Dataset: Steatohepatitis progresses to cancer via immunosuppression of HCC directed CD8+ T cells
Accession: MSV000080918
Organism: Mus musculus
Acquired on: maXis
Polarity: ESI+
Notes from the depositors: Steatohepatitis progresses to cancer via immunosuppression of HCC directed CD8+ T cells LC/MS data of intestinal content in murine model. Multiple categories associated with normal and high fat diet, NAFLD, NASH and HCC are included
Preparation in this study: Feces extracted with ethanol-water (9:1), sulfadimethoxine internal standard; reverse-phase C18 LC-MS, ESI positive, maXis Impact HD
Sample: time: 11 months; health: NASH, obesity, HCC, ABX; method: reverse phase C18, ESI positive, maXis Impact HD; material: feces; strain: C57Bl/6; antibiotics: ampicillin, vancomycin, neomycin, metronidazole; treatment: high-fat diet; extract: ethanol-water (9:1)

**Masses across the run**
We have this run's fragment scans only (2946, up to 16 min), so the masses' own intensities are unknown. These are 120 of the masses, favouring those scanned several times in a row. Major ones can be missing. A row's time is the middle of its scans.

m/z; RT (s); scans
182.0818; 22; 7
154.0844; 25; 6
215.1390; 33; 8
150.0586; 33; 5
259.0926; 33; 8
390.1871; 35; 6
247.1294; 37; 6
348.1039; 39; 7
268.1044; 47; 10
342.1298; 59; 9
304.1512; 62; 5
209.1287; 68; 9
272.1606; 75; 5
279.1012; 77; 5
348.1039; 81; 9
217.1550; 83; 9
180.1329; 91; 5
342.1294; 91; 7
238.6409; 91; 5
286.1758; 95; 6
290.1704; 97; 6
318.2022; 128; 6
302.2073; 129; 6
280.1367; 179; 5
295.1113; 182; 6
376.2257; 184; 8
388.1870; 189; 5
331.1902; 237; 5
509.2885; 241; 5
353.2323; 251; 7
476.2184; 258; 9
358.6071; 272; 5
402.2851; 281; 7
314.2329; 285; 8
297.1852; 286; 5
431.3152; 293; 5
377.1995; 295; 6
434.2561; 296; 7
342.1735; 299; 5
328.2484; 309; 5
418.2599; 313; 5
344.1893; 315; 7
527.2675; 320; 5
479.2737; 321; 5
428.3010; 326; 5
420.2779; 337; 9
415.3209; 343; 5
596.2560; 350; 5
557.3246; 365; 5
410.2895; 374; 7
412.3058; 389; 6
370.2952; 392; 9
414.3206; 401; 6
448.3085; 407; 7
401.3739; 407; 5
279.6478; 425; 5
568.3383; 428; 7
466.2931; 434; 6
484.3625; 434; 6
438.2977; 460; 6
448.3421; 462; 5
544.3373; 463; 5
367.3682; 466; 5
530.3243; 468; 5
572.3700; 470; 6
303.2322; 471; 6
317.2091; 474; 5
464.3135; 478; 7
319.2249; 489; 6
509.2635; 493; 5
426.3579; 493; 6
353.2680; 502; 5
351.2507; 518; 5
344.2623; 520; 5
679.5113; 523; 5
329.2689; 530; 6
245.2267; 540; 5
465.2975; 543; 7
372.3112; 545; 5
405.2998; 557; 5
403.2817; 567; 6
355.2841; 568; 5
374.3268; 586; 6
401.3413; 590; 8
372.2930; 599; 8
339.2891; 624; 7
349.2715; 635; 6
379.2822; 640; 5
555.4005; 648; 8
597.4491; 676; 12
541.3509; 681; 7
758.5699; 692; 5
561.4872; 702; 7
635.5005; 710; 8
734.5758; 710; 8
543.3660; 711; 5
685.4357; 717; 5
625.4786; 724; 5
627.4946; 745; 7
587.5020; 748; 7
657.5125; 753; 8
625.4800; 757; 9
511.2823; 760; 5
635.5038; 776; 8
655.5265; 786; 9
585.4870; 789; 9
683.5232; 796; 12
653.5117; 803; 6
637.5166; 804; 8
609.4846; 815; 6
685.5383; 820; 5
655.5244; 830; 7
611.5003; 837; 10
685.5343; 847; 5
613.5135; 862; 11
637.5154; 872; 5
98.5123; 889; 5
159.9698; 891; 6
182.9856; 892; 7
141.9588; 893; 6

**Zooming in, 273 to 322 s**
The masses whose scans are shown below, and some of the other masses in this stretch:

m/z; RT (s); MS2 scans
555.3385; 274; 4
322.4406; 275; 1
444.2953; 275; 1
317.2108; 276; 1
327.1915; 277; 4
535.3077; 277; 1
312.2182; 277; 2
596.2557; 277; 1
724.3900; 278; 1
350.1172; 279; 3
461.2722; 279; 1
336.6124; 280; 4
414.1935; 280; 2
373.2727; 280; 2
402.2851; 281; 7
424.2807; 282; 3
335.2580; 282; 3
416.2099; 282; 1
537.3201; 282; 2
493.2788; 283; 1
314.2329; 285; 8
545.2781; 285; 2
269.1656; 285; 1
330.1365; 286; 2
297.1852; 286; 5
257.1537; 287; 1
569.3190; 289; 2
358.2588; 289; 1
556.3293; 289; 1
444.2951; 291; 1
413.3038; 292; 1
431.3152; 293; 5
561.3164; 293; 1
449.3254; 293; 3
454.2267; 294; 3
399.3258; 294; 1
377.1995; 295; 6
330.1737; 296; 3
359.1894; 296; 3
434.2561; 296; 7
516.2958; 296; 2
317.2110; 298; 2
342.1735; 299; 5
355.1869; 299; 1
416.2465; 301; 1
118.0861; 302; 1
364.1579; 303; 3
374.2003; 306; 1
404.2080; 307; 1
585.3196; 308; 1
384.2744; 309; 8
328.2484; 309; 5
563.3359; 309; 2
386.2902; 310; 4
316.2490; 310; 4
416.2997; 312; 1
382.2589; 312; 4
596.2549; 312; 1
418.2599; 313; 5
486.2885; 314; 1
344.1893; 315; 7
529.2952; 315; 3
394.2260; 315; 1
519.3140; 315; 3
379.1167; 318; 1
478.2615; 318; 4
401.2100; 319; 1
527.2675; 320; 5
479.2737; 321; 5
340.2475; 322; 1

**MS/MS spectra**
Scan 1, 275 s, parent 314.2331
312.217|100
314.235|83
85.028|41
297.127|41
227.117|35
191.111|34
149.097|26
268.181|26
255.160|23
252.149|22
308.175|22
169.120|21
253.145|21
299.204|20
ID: Neutral losses: C3H9N to 255.160. By mass alone: 85.028 C4H5O2+.

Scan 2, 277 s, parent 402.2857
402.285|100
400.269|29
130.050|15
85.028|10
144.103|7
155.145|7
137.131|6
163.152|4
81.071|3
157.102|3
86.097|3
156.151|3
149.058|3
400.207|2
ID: The ion is C21H40NO6+. A better scan would help confirm this.

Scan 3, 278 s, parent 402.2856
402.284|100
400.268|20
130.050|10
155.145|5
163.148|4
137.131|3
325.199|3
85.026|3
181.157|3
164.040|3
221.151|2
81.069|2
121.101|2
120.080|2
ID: C21H40NO6+; most likely C21H39NO6 as [M+H]+. No structure assigned.

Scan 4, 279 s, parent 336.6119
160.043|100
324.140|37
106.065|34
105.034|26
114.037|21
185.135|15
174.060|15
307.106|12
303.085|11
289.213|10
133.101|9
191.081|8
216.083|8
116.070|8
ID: By mass alone: 133.101 C10H13+, 116.070 C5H10NO2+, 106.065 C7H8N+.

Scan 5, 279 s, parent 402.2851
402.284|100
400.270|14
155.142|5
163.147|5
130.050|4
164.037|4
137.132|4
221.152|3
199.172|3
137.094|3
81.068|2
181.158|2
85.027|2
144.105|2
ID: By mass alone: 163.147 C12H19+, 137.132 C10H17+, 130.050 C5H8NO3+.

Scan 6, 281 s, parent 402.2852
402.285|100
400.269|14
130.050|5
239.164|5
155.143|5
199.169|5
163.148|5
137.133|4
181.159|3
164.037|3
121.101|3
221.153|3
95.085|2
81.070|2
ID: C21H40NO6+; most likely C21H39NO6 as [M+H]+. No structure assigned.
Assigned peaks:
  m/z 81.070 C6H9+
  m/z 95.085 C7H11+
  m/z 121.101 C9H13+
  m/z 130.050 C5H8NO3+
  m/z 137.133 C10H17+
  m/z 155.143 C10H19O+
  m/z 163.148 C12H19+
  m/z 181.159 C12H21O+
  m/z 199.169 C12H23O2+
  m/z 221.153 C14H21O2+
  m/z 239.164 C14H23O3+
  m/z 402.285 C21H40NO6+ (precursor)

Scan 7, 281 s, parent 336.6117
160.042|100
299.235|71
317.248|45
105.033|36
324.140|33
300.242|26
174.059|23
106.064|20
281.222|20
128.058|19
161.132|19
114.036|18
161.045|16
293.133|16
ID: No annotation.

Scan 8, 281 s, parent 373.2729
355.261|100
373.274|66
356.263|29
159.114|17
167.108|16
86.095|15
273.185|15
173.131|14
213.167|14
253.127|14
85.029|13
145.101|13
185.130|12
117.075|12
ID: Neutral losses: H2O to 355.261. By mass alone: 145.101 C11H13+, 85.029 C4H5O2+.

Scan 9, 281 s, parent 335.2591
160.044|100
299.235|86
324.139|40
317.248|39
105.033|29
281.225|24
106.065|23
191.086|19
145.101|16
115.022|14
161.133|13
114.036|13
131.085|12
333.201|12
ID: C21H35O3+; most likely C21H34O3 as [M+H]+. No structure assigned. Some main peaks are unassigned, so the spectrum may be mixed.

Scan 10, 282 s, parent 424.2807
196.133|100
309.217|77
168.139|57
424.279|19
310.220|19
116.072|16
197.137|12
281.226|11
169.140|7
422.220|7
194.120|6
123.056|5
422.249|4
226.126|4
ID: Tentative composition C22H38N3O5+. A better scan would help confirm this.
Assigned peaks:
  m/z 123.056 C6H7N2O+
  m/z 168.139 C10H18NO+
  m/z 196.133 C11H18NO2+
  m/z 281.226 C21H29+
  m/z 309.217 C17H29N2O3+
  m/z 424.279 C22H38N3O5+ (precursor)

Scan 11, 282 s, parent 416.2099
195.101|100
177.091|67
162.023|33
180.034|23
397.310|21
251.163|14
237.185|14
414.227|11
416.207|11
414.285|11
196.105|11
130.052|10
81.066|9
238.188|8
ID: No confident match or formula.

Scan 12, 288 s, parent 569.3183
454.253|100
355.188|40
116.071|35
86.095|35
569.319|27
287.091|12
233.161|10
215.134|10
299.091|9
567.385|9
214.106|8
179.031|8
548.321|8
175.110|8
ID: By mass alone: 116.071 C5H10NO2+.

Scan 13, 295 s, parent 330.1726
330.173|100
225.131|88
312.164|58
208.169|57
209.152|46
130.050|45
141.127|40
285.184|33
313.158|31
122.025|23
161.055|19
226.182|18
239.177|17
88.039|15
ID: Tentative composition C16H28NO4S+.
Assigned peaks:
  m/z 88.039 C3H6NO2+
  m/z 130.050 C5H8NO3+
  m/z 141.127 C9H17O+
  m/z 208.169 C13H22NO+
  m/z 209.152 C13H21O2+
  m/z 225.131 C13H21OS+
  m/z 312.164 C16H26NO3S+ (loss of H2O)
  m/z 330.173 C16H28NO4S+ (precursor)

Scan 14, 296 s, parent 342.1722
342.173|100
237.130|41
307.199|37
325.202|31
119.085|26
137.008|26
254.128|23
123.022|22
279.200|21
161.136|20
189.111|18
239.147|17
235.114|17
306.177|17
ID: Tentative composition C17H28NO4S+. A better scan would help confirm this.

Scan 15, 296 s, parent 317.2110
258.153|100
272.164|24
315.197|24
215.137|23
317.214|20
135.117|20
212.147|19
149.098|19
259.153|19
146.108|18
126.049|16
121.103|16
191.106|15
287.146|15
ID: Tentative composition C20H29O3+. Some main peaks are unassigned, so the spectrum may be mixed.

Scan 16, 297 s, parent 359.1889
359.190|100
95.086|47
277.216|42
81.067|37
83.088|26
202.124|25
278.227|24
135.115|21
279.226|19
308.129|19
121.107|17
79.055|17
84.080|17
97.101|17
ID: By mass alone: 97.101 C7H13+, 95.086 C7H11+, 84.080 C5H10N+. Possible markers: 84.080 (lysine or pipecolate immonium).

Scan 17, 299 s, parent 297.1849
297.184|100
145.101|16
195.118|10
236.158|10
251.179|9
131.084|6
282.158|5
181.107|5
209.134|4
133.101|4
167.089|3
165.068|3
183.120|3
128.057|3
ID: The ion is C20H25O2+.

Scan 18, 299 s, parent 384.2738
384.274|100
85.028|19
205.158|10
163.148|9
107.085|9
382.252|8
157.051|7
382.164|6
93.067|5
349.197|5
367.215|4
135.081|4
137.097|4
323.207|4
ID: Tentative composition C21H38NO5+.

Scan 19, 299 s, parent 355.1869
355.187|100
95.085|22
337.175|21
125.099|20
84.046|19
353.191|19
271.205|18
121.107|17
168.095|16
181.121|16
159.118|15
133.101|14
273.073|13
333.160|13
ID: Tentative composition C20H28NaO4+.

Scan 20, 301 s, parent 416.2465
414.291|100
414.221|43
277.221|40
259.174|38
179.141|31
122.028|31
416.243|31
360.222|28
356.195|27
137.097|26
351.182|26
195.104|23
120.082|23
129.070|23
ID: By mass alone: 137.097 C9H13O+, 129.070 C10H9+.

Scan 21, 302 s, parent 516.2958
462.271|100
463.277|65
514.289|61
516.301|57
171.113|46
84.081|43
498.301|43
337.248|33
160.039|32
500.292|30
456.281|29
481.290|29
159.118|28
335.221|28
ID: Tentative composition C26H46NO7S+. A better scan would help confirm this.

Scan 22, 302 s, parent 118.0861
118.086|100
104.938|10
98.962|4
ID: Tentative composition C5H12NO2+.

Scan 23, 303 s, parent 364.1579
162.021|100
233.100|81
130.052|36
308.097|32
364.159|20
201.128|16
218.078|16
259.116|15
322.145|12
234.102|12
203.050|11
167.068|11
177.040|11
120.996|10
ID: Tentative composition C19H26NO4S+.
Assigned peaks:
  m/z 120.996 C3H5O3S+
  m/z 162.021 C5H8NO3S+
  m/z 201.128 C14H17O+
  m/z 233.100 C14H17OS+
  m/z 259.116 C16H19OS+
  m/z 322.145 C17H24NO3S+ (loss of C2H2O)
  m/z 364.159 C19H26NO4S+ (precursor)

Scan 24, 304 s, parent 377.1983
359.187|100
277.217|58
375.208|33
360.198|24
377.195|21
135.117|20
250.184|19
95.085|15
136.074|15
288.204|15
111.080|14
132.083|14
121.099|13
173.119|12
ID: Neutral losses: H2O to 359.187. By mass alone: 135.117 C10H15+, 95.085 C7H11+.

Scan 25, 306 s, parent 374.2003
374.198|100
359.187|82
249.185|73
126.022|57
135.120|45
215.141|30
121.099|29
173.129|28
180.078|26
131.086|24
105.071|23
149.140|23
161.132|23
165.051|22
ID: Tentative composition C18H32NO5S+. A better scan would help confirm this.

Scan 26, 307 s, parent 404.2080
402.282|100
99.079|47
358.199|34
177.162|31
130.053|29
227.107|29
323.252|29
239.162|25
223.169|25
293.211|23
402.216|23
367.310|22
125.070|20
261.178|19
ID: Not annotated.

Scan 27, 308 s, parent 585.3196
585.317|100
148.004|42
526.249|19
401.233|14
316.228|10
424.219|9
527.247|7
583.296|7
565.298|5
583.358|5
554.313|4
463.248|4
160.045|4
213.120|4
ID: No confident match or formula.

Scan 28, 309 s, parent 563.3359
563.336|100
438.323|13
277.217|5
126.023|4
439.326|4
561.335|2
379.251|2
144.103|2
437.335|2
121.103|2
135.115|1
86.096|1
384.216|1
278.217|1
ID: Tentative composition C27H51N2O8S+.
Structure candidates for C27H50N2O8S [M+H]+, most likely first:
  C[N+](C)(C)CC(CC(=O)[O-])OC(=O)CCCCCCCC=CCCCCCCCC(=O)NCCS(=O)(=O)O (in silico), p=18%
  something else, p=82%
Assigned peaks:
  m/z 86.096 C5H12N+
  m/z 144.103 C7H14NO2+
  m/z 277.217 C18H29O2+
  m/z 379.251 C19H39O5S+
  m/z 437.335 C25H45N2O4+
  m/z 563.336 C27H51N2O8S+ (precursor)

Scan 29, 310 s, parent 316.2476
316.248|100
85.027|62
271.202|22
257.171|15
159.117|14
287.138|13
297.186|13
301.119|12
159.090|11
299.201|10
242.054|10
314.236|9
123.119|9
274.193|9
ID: Tentative composition C17H34NO4+.

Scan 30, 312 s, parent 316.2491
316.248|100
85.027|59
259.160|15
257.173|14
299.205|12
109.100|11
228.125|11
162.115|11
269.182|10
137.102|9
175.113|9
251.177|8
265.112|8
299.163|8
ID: Tentative composition C17H34NO4+. A better scan would help confirm this.

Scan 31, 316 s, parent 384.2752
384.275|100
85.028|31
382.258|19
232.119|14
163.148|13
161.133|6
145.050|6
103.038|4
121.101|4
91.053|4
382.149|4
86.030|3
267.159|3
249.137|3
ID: Tentative composition C21H38NO5+.
Assigned peaks:
  m/z 85.028 C4H5O2+
  m/z 91.053 C7H7+
  m/z 121.101 C9H13+
  m/z 145.050 C6H9O4+
  m/z 163.148 C12H19+
  m/z 232.119 C10H18NO5+
  m/z 267.159 C15H23O4+
  m/z 384.275 C21H38NO5+ (precursor)

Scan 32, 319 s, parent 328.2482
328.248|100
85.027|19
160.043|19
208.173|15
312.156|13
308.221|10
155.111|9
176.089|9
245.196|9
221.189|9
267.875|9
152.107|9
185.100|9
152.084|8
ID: Tentative composition C18H34NO4+. A better scan would help confirm this.

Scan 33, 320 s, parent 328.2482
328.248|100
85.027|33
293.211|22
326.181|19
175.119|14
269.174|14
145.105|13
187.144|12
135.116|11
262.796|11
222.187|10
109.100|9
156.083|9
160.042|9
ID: Tentative composition C18H34NO4+.

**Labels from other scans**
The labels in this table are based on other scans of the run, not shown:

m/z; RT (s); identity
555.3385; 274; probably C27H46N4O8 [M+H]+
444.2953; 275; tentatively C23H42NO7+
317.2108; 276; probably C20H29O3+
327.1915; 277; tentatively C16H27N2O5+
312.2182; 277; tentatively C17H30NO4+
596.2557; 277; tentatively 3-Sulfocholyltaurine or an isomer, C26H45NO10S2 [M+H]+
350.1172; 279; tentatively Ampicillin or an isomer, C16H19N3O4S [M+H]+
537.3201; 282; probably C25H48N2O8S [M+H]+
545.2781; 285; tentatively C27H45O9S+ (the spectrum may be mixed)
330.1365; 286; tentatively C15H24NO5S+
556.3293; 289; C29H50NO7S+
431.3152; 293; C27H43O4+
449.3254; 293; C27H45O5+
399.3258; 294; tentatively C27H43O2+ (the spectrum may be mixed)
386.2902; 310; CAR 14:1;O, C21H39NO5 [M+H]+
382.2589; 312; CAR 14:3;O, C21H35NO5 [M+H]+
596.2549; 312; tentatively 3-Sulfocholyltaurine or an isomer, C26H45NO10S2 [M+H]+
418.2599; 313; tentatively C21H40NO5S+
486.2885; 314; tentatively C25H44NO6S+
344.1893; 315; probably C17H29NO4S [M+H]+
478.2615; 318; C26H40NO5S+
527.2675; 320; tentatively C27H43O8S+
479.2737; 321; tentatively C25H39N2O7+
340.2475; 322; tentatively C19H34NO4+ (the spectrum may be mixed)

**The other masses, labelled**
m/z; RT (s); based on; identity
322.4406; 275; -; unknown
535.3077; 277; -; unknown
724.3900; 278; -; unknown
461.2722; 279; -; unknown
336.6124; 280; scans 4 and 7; unknown
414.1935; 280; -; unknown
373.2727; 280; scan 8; unknown
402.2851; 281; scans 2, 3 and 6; probably C21H39NO6 [M+H]+
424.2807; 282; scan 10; tentatively C22H38N3O5+
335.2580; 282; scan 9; probably C21H34O3 [M+H]+ (the spectrum may be mixed)
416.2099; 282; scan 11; unknown
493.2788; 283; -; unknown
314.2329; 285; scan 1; unknown
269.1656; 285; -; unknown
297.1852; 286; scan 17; probably C20H25O2+
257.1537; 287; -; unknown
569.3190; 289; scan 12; unknown
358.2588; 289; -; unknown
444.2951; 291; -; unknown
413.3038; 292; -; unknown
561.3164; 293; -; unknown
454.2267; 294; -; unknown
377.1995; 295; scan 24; unknown
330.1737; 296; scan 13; tentatively C16H28NO4S+
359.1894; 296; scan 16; unknown
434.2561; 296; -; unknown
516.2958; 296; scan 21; tentatively C26H46NO7S+
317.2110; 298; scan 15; tentatively C20H29O3+ (the spectrum may be mixed)
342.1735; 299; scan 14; tentatively C17H28NO4S+
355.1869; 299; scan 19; tentatively C20H28NaO4+
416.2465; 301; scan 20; unknown
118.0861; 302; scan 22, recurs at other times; tentatively C5H12NO2+ (perhaps background, or a peak's tail)
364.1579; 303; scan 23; tentatively C19H26NO4S+
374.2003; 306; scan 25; tentatively C18H32NO5S+
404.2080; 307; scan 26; unknown
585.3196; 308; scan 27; unknown
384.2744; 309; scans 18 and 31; tentatively C21H38NO5+
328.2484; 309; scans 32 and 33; tentatively C18H34NO4+
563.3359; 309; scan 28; tentatively C27H51N2O8S+
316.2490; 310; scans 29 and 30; tentatively C17H34NO4+
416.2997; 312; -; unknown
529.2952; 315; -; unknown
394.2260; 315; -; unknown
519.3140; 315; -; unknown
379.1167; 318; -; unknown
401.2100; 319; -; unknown